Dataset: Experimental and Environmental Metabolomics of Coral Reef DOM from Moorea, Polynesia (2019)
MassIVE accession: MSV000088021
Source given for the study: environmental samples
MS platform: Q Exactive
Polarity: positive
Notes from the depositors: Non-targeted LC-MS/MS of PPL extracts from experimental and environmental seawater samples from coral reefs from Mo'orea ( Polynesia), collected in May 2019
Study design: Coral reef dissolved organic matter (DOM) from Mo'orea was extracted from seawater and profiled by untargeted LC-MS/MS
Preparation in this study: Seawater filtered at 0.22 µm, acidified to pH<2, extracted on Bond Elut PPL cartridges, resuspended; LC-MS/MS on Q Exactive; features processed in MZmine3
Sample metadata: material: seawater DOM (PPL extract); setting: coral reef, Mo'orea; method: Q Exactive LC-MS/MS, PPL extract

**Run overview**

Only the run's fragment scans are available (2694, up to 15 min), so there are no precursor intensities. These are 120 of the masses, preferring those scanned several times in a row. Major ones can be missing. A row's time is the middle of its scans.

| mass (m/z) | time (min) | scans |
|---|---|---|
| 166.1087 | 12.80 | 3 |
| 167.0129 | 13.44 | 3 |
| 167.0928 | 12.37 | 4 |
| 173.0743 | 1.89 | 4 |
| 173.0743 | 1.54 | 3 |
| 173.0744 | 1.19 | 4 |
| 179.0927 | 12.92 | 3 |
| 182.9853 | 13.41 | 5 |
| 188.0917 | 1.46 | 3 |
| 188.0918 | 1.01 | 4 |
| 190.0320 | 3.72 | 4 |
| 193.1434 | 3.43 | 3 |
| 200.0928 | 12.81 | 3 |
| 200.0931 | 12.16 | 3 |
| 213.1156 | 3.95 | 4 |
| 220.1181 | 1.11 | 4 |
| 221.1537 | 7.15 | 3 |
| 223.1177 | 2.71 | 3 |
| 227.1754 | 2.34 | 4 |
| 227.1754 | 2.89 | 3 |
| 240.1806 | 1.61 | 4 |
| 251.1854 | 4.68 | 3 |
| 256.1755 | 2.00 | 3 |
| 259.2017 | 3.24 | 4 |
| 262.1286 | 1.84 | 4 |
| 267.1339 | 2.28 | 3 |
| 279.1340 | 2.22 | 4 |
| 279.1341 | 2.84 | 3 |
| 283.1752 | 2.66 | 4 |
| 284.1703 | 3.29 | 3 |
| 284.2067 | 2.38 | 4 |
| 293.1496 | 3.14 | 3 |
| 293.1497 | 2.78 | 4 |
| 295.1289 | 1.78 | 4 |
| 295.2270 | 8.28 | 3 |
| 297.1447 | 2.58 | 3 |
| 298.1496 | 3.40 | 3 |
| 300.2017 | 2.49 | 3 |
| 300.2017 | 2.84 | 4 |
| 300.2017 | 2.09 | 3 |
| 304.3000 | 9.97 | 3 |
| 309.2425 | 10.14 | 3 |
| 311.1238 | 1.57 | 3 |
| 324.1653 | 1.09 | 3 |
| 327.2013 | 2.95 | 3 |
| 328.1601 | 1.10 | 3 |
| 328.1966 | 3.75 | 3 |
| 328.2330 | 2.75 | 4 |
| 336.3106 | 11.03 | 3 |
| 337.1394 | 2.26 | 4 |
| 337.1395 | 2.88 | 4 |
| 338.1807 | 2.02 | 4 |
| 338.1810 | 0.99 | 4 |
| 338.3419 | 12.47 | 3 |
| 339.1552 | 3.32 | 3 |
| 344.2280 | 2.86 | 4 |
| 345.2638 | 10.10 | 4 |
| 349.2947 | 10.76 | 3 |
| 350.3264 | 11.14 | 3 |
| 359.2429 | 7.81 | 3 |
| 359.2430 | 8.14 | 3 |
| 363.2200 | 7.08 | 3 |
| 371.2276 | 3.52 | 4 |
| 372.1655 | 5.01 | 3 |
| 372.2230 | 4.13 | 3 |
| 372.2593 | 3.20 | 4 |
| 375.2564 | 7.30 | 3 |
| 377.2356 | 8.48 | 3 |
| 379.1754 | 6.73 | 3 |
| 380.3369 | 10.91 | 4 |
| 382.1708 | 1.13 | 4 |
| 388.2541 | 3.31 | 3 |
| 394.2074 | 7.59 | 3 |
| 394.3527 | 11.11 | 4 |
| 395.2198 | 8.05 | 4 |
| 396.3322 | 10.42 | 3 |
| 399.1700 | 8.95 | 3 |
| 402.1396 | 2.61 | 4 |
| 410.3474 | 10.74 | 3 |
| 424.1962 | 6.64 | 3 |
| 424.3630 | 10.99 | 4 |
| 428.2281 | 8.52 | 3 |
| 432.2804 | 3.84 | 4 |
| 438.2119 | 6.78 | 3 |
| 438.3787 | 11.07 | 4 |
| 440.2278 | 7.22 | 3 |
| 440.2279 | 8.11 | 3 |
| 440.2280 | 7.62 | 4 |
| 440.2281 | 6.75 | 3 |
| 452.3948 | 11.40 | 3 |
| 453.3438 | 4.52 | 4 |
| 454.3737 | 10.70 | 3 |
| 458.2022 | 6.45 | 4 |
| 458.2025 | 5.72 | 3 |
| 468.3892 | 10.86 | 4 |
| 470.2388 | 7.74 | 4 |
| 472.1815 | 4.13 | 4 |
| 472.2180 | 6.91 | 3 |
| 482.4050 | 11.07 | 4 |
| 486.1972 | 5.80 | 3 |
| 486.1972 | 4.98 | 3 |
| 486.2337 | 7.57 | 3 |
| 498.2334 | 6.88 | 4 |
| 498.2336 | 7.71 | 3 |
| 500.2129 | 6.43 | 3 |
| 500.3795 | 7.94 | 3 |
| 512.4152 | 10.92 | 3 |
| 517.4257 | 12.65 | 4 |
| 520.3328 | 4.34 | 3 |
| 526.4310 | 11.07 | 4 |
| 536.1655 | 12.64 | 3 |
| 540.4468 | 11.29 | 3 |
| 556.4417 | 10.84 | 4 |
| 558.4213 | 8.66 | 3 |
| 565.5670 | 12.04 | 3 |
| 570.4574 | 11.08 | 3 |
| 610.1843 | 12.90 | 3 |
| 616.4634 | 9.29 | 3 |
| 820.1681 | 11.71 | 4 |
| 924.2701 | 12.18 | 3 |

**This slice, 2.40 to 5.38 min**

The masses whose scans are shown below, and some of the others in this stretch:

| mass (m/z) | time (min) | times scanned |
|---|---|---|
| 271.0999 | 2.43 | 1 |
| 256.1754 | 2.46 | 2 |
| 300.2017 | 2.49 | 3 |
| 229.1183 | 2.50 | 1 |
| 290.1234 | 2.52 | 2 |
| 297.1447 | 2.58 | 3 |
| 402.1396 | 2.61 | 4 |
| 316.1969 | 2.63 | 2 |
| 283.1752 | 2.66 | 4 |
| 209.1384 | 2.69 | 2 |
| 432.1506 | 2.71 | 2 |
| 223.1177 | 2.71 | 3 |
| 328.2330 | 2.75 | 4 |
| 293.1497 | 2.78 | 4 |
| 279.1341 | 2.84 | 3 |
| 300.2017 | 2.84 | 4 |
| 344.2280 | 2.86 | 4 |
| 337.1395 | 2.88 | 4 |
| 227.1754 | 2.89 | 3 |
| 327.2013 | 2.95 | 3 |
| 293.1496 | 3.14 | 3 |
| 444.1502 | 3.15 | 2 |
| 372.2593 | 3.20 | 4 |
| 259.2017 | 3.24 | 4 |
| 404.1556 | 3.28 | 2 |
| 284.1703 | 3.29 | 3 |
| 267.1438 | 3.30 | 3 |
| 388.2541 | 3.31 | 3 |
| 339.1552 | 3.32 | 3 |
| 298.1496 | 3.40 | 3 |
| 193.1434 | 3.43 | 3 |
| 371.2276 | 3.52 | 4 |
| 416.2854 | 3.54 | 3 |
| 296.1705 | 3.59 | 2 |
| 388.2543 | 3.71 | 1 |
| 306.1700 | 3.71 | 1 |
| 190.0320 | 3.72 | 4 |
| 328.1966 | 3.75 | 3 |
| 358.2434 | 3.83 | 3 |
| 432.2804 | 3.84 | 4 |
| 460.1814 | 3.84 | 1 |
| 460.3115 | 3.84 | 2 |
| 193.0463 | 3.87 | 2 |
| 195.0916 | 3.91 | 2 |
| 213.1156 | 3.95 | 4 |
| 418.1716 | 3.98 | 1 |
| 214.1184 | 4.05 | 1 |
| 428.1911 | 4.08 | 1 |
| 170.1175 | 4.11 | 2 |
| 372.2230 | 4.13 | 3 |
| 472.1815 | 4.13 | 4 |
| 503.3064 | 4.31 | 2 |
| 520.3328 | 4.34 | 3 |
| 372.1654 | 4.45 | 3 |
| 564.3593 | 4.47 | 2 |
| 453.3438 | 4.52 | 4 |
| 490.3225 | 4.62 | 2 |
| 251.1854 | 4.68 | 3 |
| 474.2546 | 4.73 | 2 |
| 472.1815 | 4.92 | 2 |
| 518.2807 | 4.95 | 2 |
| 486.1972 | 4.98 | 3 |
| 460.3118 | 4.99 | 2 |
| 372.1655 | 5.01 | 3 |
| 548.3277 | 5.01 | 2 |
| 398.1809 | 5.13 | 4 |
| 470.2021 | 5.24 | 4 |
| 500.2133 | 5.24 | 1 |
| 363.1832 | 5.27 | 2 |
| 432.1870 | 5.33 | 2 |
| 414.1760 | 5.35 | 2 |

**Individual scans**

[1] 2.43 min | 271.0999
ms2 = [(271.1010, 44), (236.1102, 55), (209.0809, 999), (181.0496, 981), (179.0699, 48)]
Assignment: Reads as calcium adduct ion (CaC15H19O2+). Confidence 0.51.

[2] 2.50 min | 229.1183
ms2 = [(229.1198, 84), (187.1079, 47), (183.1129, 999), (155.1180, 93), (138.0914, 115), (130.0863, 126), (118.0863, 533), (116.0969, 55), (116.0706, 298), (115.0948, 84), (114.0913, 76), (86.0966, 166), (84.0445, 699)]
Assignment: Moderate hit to Pyroglutamylvaline, CC(C)C(NC(=O)C1CCC(=O)N1)C(=O)O; C10H16N2O4 as [M+H]+. The formula is firmer than the structure.
Assigned peaks:
m/z 229.1198 precursor
m/z 183.1129 C9H15N2O2+ (CH2O2 lost)
m/z 155.1180 C8H15N2O+ (C2H2O3 lost)
m/z 138.0914 C8H12NO+ (C2H5NO3 lost)
m/z 118.0863 C5H12NO2+
m/z 116.0706 C5H10NO2+
m/z 86.0966 C5H12N+
m/z 84.0445 C4H6NO+

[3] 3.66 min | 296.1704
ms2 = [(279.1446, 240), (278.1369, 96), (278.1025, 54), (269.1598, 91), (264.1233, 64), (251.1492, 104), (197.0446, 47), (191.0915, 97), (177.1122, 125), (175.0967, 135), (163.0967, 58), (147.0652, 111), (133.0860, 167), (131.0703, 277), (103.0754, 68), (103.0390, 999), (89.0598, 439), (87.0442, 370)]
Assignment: Tentatively 1,4,7,10,13,16-hexaoxacyclooctadecan-2-one, O=C1COCCOCCOCCOCCOCCO1 (C12H22O7, [M+NH4]+). Confidence 0.65.
Candidates for C12H22O7 [M+NH4]+, with the chance of each:
1,4,7,10,13,16-hexaoxacyclooctadecan-2-one, O=C1COCCOCCOCCOCCOCCO1 65%
none of these 35%
Assigned peaks:
m/z 279.1446 C12H23O7+ (NH3 lost)
m/z 269.1598 C11H25O7+ (HCN lost)
m/z 251.1492 C11H23O6+ (CH3NO lost)
m/z 191.0915 C8H15O5+
m/z 177.1122 C8H17O4+
m/z 175.0967 C8H15O4+
m/z 163.0967 C7H15O4+
m/z 147.0652 C6H11O4+
m/z 133.0860 C6H13O3+
m/z 131.0703 C6H11O3+
m/z 103.0754 C5H11O2+
m/z 103.0390 C4H7O3+
m/z 89.0598 C4H9O2+
m/z 87.0442 C4H7O2+

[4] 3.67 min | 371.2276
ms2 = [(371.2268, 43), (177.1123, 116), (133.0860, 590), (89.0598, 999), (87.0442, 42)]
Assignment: Tentatively Octaethylene glycol, OCCOCCOCCOCCOCCOCCOCCOCCO (C16H34O9, [M+H]+). Confidence 0.65.
Candidates for C16H34O9 [M+H]+, with the chance of each:
Octaethylene glycol, OCCOCCOCCOCCOCCOCCOCCOCCO 65%
none of these 35%
Assigned peaks:
m/z 371.2268 precursor
m/z 177.1123 C8H17O4+
m/z 133.0860 C6H13O3+
m/z 89.0598 C4H9O2+
m/z 87.0442 C4H7O2+

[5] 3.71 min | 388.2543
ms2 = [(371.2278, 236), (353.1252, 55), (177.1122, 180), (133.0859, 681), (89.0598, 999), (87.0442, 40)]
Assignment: Likely Octaethylene glycol, OCCOCCOCCOCCOCCOCCOCCOCCO (C16H34O9, [M+NH4]+). Confidence 0.89. Likely class: Organooxygen compounds.
Candidates for C16H34O9 [M+NH4]+, with the chance of each:
Octaethylene glycol, OCCOCCOCCOCCOCCOCCOCCOCCO 89%
none of these 11%
Assigned peaks:
m/z 371.2278 C16H35O9+ (NH3 lost)
m/z 177.1122 C8H17O4+ from *CCOCCOCCOCCO
m/z 133.0859 C6H13O3+ from *CCOCCOCCO
m/z 89.0598 C4H9O2+ from *CCOCCO
m/z 87.0442 C4H7O2+

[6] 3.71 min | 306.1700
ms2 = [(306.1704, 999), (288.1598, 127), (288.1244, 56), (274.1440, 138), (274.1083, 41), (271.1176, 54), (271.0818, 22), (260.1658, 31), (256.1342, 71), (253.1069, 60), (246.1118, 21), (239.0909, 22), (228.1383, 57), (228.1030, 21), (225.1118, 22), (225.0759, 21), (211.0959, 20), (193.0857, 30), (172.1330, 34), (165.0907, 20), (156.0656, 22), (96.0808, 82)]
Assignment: Ion C17H24NO4+, likely [M+H]+ of C17H23NO4; structure open. Confidence 0.87.
Assigned peaks:
m/z 306.1704 precursor
m/z 288.1598 C17H22NO3+ (H2O lost)
m/z 274.1440 C16H20NO3+ (CH4O lost)
m/z 256.1342 C16H18NO2+
m/z 246.1118 C14H16NO3+ (C3H8O lost)
m/z 228.1383 C15H18NO+ (C2H6O3 lost)
m/z 228.1030 C14H14NO2+
m/z 225.1118 C12H17O4+ (C5H7N lost)
m/z 211.0959 C11H15O4+ (C6H9N lost)
m/z 193.0857 C11H13O3+
m/z 172.1330 C9H18NO2+
m/z 165.0907 C10H13O2+
m/z 156.0656 C7H10NO3+
m/z 96.0808 C6H10N+

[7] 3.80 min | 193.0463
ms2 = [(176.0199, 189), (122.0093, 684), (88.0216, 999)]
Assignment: Likely (3-amino-3-oxopropyl) N,N-dimethylcarbamodithioate, CN(C)C(=S)SCCC(N)=O (C6H12N2OS2, [M+H]+). Confidence 0.72. Likely class: Carboxylic acids and derivatives.
Candidates for C6H12N2OS2 [M+H]+, with the chance of each:
(3-amino-3-oxopropyl) N,N-dimethylcarbamodithioate, CN(C)C(=S)SCCC(N)=O 72%
none of these 28%
Assigned peaks:
m/z 176.0199 C6H10NOS2+ (NH3 lost)
m/z 122.0093 C3H8NS2+ (C3H5NO lost)
m/z 88.0216 C3H6NS+

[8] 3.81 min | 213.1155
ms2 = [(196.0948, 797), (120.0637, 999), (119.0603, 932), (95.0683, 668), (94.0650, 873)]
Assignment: By mass alone: 94.0650 C6H8N+.

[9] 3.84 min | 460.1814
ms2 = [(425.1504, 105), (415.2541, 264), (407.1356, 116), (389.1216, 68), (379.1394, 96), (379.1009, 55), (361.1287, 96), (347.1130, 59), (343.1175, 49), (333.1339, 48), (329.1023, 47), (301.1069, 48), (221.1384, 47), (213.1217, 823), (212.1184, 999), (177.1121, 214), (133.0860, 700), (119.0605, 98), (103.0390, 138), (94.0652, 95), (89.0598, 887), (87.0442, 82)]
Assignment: Ion C20H30NO11+, likely [M+NH4]+ of C20H26O11; structure open.

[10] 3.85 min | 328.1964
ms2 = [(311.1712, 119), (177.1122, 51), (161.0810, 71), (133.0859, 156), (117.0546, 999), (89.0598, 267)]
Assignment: Likely COC(=O)COCCOCCOCCOCCOCCO (C13H26O8, [M+NH4]+). Confidence 0.73. Likely class: Carboxylic acids and derivatives.
Candidates for C13H26O8 [M+NH4]+, with the chance of each:
COC(=O)COCCOCCOCCOCCOCCO 73%
none of these 27%
Assigned peaks:
m/z 311.1712 C13H27O8+ (NH3 lost)
m/z 177.1122 C8H17O4+ from *CCOCCOCCOCCO
m/z 161.0810 C7H13O4+
m/z 133.0859 C6H13O3+ from *CCOCCOCCO
m/z 117.0546 C5H9O3+
m/z 89.0598 C4H9O2+ from *CCOCCO

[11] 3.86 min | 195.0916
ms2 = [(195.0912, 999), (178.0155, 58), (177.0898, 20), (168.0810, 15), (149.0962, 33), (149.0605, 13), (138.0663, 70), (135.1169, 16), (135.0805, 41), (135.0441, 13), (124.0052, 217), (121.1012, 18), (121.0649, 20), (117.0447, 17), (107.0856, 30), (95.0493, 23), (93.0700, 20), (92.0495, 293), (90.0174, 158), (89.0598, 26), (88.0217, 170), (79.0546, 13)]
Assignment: Ion formula probably C13H11N2+.

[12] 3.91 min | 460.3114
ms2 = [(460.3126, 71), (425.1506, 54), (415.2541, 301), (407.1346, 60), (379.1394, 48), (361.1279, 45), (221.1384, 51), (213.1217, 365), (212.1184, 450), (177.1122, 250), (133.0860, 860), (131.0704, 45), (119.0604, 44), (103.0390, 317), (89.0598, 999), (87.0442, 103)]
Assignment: Ion C20H46NO10+, likely [M+NH4]+ of C20H42O10; structure open. Confidence 0.84. Likely class: Organooxygen compounds.
Candidates for C20H42O10 [M+NH4]+, with the chance of each:
PEG-10EO, CCOCCOCCOCCOCCOCCOCCOCCOCCOCCO 54%
none of these 46%
Assigned peaks:
m/z 460.3126 precursor
m/z 415.2541 C18H39O10+ (C2H7N lost)
m/z 221.1384 C10H21O5+
m/z 177.1122 C8H17O4+
m/z 133.0860 C6H13O3+
m/z 131.0704 C6H11O3+
m/z 103.0390 C4H7O3+
m/z 89.0598 C4H9O2+
m/z 87.0442 C4H7O2+

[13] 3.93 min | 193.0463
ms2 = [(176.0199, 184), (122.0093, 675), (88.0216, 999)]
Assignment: Likely (3-amino-3-oxopropyl) N,N-dimethylcarbamodithioate, CN(C)C(=S)SCCC(N)=O (C6H12N2OS2, [M+H]+). Confidence 0.72. Likely class: Carboxylic acids and derivatives.
Candidates for C6H12N2OS2 [M+H]+, with the chance of each:
(3-amino-3-oxopropyl) N,N-dimethylcarbamodithioate, CN(C)C(=S)SCCC(N)=O 72%
none of these 28%
Assigned peaks:
m/z 176.0199 C6H10NOS2+ (NH3 lost)
m/z 122.0093 C3H8NS2+ (C3H5NO lost)
m/z 88.0216 C3H6NS+

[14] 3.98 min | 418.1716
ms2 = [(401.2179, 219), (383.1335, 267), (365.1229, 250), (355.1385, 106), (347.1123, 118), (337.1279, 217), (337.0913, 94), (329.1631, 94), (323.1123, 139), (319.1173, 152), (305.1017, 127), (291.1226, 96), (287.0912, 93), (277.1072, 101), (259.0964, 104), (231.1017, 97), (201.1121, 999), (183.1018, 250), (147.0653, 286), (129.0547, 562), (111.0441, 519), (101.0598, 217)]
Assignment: Ion C18H28NO10+, likely [M+NH4]+ of C18H24O10; structure open. This scan alone may not settle the call. Confidence 0.88.
Assigned peaks:
m/z 383.1335 C18H23O9+ (H2O + NH3 lost)
m/z 365.1229 C18H21O8+ (2 H2O + NH3 lost)
m/z 355.1385 C17H23O8+ (CH5NO2 lost)
m/z 347.1123 C18H19O7+
m/z 337.1279 C17H21O7+
m/z 337.0913 C16H17O8+
m/z 323.1123 C16H19O7+
m/z 319.1173 C17H19O6+
m/z 305.1017 C16H17O6+
m/z 291.1226 C16H19O5+
m/z 287.0912 C16H15O5+
m/z 277.1072 C15H17O5+
m/z 259.0964 C15H15O4+
m/z 201.1121 C10H17O4+
m/z 183.1018 C10H15O3+
m/z 147.0653 C6H11O4+
m/z 129.0547 C6H9O3+
m/z 111.0441 C6H7O2+
m/z 101.0598 C5H9O2+

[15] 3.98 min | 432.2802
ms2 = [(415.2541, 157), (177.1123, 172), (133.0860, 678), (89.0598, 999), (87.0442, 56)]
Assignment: Likely Nonaethylene glycol, OCCOCCOCCOCCOCCOCCOCCOCCOCCO (C18H38O10, [M+NH4]+). Confidence 0.86.
Candidates for C18H38O10 [M+NH4]+, with the chance of each:
Nonaethylene glycol, OCCOCCOCCOCCOCCOCCOCCOCCOCCO 86%
none of these 14%
Assigned peaks:
m/z 415.2541 C18H39O10+ (NH3 lost)
m/z 177.1123 C8H17O4+ from *CCOCCOCCOCCO
m/z 133.0860 C6H13O3+ from *CCOCCOCCO
m/z 89.0598 C4H9O2+ from *CCOCCO
m/z 87.0442 C4H7O2+

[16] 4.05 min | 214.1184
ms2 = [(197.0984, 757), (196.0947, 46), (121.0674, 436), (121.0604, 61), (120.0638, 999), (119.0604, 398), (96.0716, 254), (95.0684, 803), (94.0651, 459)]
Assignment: By mass alone: 94.0651 C6H8N+.

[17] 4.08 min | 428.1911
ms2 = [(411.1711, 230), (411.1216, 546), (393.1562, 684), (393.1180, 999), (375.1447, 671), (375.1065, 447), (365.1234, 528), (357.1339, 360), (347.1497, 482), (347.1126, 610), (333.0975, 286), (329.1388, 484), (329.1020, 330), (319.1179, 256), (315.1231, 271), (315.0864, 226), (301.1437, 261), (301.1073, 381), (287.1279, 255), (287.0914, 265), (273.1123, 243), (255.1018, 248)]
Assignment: Ion C20H30NO9+, likely [M+NH4]+ of C20H26O9; structure open. Confidence 0.95.
Assigned peaks:
m/z 393.1562 C20H25O8+ (H2O + NH3 lost)
m/z 375.1447 C20H23O7+ (2 H2O + NH3 lost)
m/z 365.1234 C18H21O8+
m/z 357.1339 C20H21O6+
m/z 347.1497 C19H23O6+
m/z 347.1126 C18H19O7+
m/z 333.0975 C17H17O7+
m/z 329.1388 C19H21O5+
m/z 329.1020 C18H17O6+
m/z 319.1179 C17H19O6+
m/z 315.1231 C18H19O5+
m/z 315.0864 C17H15O6+
m/z 301.1437 C18H21O4+
m/z 301.1073 C17H17O5+
m/z 287.1279 C17H19O4+

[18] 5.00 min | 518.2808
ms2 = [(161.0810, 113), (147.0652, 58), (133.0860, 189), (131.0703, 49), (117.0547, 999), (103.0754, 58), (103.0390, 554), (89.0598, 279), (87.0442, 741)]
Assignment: Tentatively COC(=O)COCCOCCOCCOCCOCCOCCOCCOCCOCC(=O)O (C21H40O13, [M+NH4]+). Confidence 0.66. Likely class: Carboxylic acids and derivatives.
Candidates for C21H40O13 [M+NH4]+, with the chance of each:
COC(=O)COCCOCCOCCOCCOCCOCCOCCOCCOCC(=O)O 66%
none of these 34%
Assigned peaks:
m/z 161.0810 C7H13O4+
m/z 147.0652 C6H11O4+
m/z 133.0860 C6H13O3+
m/z 131.0703 C6H11O3+
m/z 117.0547 C5H9O3+
m/z 103.0754 C5H11O2+
m/z 103.0390 C4H7O3+
m/z 89.0598 C4H9O2+
m/z 87.0442 C4H7O2+

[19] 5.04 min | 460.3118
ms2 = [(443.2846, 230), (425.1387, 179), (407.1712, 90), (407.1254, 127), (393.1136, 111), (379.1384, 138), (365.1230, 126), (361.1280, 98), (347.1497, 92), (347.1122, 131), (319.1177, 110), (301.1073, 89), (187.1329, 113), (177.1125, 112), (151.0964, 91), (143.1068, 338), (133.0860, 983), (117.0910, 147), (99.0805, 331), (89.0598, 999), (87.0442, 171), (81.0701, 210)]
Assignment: Ion formula probably C20H46NO10+. Confidence 0.81.
Candidates for C20H42O10 [M+NH4]+, with the chance of each:
PEG-10EO, CCOCCOCCOCCOCCOCCOCCOCCOCCOCCO 15%
none of these 85%
Assigned peaks:
m/z 443.2846 C20H43O10+ (NH3 lost)
m/z 187.1329 C10H19O3+
m/z 177.1125 C8H17O4+
m/z 151.0964 C6H15O4+
m/z 143.1068 C8H15O2+
m/z 133.0860 C6H13O3+
m/z 117.0910 C6H13O2+
m/z 99.0805 C6H11O+
m/z 89.0598 C4H9O2+
m/z 87.0442 C4H7O2+
m/z 81.0701 C6H9+

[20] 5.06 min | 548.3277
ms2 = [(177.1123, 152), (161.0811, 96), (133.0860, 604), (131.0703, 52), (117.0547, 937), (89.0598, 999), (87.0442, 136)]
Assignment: Likely COC(=O)COCCOCCOCCOCCOCCOCCOCCOCCOCCOCCO (C23H46O13, [M+NH4]+). Confidence 0.72. Likely class: Carboxylic acids and derivatives.
Candidates for C23H46O13 [M+NH4]+, with the chance of each:
COC(=O)COCCOCCOCCOCCOCCOCCOCCOCCOCCOCCO 72%
O=C(O)CCOCCOCCOCCOCCOCCOCCOCCOCCOCCOCCO 4%
none of these 24%
Assigned peaks:
m/z 177.1123 C8H17O4+ from *CCOCCOCCOCCO
m/z 161.0811 C7H13O4+
m/z 133.0860 C6H13O3+ from *CCOCCOCCO
m/z 131.0703 C6H11O3+
m/z 117.0547 C5H9O3+
m/z 89.0598 C4H9O2+ from *CCOCCO
m/z 87.0442 C4H7O2+

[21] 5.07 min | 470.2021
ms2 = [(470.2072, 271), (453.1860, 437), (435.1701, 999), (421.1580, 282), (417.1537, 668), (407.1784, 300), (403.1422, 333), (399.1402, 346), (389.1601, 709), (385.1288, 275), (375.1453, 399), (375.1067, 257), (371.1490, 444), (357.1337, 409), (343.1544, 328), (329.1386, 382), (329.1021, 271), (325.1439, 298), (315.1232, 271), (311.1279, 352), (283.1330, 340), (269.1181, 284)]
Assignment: Ion formula C22H32NO10+; adduct and structure open. Confidence 0.99.
Assigned peaks:
m/z 470.2072 precursor
m/z 417.1537 C22H25O8+ (2 H2O + NH3 lost)
m/z 407.1784 C17H29NO10+•
m/z 389.1601 C21H25O7+
m/z 385.1288 C21H21O7+
m/z 375.1453 C20H23O7+
m/z 375.1067 C19H19O8+
m/z 371.1490 C21H23O6+
m/z 357.1337 C20H21O6+
m/z 343.1544 C20H23O5+
m/z 329.1386 C19H21O5+
m/z 325.1439 C20H21O4+
m/z 311.1279 C19H19O4+

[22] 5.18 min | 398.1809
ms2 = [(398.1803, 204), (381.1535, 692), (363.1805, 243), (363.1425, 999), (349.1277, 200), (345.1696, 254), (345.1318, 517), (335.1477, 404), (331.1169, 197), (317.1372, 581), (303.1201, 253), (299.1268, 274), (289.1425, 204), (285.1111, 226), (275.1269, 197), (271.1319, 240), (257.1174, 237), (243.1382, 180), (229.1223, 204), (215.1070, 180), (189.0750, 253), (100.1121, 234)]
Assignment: Ion formula C19H28NO8+; adduct and structure open.

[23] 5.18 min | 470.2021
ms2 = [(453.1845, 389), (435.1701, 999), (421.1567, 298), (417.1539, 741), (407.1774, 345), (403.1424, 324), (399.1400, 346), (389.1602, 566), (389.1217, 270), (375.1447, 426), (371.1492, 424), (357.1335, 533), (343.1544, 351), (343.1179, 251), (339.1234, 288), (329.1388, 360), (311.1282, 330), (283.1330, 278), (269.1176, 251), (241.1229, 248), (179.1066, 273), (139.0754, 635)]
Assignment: Ion formula C22H32NO10+; adduct and structure open. Confidence 0.99.
Assigned peaks:
m/z 417.1539 C22H25O8+ (2 H2O + NH3 lost)
m/z 407.1774 C17H29NO10+•
m/z 389.1602 C21H25O7+
m/z 375.1447 C20H23O7+
m/z 371.1492 C21H23O6+
m/z 357.1335 C20H21O6+
m/z 343.1544 C20H23O5+
m/z 343.1179 C19H19O6+
m/z 339.1234 C20H19O5+
m/z 329.1388 C19H21O5+
m/z 311.1282 C19H19O4+
m/z 241.1229 C16H17O2+
m/z 179.1066 C11H15O2+
m/z 139.0754 C8H11O2+

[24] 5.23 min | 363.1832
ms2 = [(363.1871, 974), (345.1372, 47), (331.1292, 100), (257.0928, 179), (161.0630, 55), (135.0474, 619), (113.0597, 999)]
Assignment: By mass alone: 113.0597 C6H9O2+. Tentative formulas, best first: C17H31O6S+ 0.14.

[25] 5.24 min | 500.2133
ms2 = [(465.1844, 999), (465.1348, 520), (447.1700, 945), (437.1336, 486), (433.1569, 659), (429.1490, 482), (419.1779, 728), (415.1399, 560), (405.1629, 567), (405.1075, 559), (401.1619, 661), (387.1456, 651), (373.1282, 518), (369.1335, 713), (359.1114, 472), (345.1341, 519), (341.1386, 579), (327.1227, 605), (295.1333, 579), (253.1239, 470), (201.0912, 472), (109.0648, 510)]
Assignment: Ion formula probably C23H34NO11+. Confidence 0.65.
Assigned peaks:
m/z 433.1569 C18H27NO11+•
m/z 419.1779 C18H29NO10+•
m/z 415.1399 C22H23O8+
m/z 405.1629 C17H27NO10+•
m/z 387.1456 C21H23O7+
m/z 373.1282 C20H21O7+
m/z 369.1335 C21H21O6+
m/z 341.1386 C20H21O5+
m/z 201.0912 C13H13O2+
m/z 109.0648 C7H9O+

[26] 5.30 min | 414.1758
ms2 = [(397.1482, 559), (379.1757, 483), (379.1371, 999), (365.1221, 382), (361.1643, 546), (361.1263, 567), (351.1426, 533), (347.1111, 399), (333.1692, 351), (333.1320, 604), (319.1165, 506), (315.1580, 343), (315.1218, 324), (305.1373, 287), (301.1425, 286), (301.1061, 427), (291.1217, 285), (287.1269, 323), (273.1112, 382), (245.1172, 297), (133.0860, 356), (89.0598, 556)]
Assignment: Ion C19H28NO9+, likely [M+NH4]+ of C19H24O9; structure open.

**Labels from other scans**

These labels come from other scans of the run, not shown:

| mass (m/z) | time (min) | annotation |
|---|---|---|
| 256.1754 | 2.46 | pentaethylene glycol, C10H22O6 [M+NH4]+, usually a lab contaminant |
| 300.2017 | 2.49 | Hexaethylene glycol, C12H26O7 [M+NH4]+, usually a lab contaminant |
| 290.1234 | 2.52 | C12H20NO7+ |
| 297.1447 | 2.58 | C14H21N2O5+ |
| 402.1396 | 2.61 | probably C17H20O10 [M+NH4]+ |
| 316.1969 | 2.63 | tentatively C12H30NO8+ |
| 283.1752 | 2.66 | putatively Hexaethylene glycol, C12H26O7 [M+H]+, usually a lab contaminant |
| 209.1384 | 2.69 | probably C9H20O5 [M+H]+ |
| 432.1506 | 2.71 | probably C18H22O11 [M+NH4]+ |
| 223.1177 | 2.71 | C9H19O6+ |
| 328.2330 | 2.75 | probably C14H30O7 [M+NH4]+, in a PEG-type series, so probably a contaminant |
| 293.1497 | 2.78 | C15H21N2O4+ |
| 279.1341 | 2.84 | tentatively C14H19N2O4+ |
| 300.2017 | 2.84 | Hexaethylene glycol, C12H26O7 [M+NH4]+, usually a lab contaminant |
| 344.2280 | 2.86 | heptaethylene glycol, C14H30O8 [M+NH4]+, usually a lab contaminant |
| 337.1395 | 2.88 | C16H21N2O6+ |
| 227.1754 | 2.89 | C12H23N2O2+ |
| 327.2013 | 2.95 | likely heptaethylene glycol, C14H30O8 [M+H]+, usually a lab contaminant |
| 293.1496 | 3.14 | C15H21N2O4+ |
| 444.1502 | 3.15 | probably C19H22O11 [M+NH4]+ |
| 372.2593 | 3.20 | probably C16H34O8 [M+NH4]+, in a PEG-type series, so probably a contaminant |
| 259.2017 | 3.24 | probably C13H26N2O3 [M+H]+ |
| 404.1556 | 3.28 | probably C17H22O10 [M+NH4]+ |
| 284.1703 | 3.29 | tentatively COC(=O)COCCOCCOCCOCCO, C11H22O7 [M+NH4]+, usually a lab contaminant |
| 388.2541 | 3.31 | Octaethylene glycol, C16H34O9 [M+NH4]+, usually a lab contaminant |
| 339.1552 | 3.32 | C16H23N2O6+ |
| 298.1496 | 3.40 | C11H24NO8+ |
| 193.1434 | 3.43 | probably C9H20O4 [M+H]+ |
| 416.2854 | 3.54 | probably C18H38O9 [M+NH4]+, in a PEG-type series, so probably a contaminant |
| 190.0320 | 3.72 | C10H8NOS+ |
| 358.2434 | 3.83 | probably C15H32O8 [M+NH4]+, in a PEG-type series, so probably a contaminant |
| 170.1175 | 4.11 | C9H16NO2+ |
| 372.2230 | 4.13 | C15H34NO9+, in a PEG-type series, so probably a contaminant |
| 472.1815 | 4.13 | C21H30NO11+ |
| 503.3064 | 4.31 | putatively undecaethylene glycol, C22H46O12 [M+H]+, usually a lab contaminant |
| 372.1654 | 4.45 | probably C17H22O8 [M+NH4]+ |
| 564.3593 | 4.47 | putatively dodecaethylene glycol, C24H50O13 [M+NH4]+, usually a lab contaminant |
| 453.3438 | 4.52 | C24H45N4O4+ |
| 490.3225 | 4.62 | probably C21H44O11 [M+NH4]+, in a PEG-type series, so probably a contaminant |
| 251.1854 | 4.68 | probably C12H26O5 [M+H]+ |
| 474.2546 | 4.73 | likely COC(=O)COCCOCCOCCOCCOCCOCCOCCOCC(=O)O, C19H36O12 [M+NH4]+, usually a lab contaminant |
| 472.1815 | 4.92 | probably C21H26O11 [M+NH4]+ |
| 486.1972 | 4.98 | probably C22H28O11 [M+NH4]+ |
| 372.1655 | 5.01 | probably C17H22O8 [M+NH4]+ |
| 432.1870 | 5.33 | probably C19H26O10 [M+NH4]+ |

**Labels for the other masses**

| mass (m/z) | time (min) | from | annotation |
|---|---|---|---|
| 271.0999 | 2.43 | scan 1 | probably a calcium adduct ion |
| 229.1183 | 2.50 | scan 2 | tentatively Pyroglutamylvaline or an isomer, C10H16N2O4 [M+H]+ |
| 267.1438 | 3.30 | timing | probably [M+H]+ of the molecule that gives 284.1703 (tentatively COC(=O)COCCOCCOCCOCCO), usually a lab contaminant |
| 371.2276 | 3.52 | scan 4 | tentatively Octaethylene glycol, C16H34O9 [M+H]+, usually a lab contaminant |
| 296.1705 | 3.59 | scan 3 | tentatively 1,4,7,10,13,16-hexaoxacyclooctadecan-2-one, C12H22O7 [M+NH4]+, usually a lab contaminant |
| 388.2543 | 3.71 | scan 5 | likely Octaethylene glycol, C16H34O9 [M+NH4]+, usually a lab contaminant |
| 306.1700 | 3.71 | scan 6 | probably C17H23NO4 [M+H]+ |
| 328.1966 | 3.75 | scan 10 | likely COC(=O)COCCOCCOCCOCCOCCO, C13H26O8 [M+NH4]+, usually a lab contaminant |
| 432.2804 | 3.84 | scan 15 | likely Nonaethylene glycol, C18H38O10 [M+NH4]+, usually a lab contaminant |
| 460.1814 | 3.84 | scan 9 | probably C20H26O11 [M+NH4]+ |
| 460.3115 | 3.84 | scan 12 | probably C20H42O10 [M+NH4]+, in a PEG-type series, so probably a contaminant |
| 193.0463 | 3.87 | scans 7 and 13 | likely (3-amino-3-oxopropyl) N,N-dimethylcarbamodithioate, C6H12N2OS2 [M+H]+, usually a lab contaminant |
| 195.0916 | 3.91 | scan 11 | tentatively C13H11N2+ |
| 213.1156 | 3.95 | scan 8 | unlabelled |
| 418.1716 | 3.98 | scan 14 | probably C18H24O10 [M+NH4]+ |
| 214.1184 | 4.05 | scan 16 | unlabelled |
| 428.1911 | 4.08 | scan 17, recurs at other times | probably C20H26O9 [M+NH4]+ (perhaps background, or a peak's tail) |
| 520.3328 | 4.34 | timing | probably [M+NH4]+ of the molecule that gives 503.3064 (putatively undecaethylene glycol), usually a lab contaminant |
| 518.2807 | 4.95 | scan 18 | tentatively COC(=O)COCCOCCOCCOCCOCCOCCOCCOCCOCC(=O)O, C21H40O13 [M+NH4]+, usually a lab contaminant |
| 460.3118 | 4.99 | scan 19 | tentatively C20H46NO10+, in a PEG-type series, so probably a contaminant |
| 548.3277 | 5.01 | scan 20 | likely COC(=O)COCCOCCOCCOCCOCCOCCOCCOCCOCCOCCO, C23H46O13 [M+NH4]+, usually a lab contaminant |
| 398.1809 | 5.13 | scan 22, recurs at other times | probably C19H28NO8+ (perhaps background, or a peak's tail) |
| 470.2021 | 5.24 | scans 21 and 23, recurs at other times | C22H32NO10+ (perhaps background, or a peak's tail) |
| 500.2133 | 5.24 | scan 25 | tentatively C23H34NO11+ |
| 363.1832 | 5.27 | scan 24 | unlabelled |
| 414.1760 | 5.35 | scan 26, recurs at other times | probably C19H24O9 [M+NH4]+ (perhaps background, or a peak's tail) |

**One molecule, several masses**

- At 3.29 min, 2 masses probably come from one molecule, tentatively COC(=O)COCCOCCOCCOCCO (C11H22O7), usually a lab contaminant: 284.1703 [M+NH4]+ and 267.1438 [M+H]+.
- At 4.31 min, 2 masses probably come from one molecule, putatively undecaethylene glycol (C22H46O12), usually a lab contaminant: 503.3064 [M+H]+ and 520.3328 [M+NH4]+.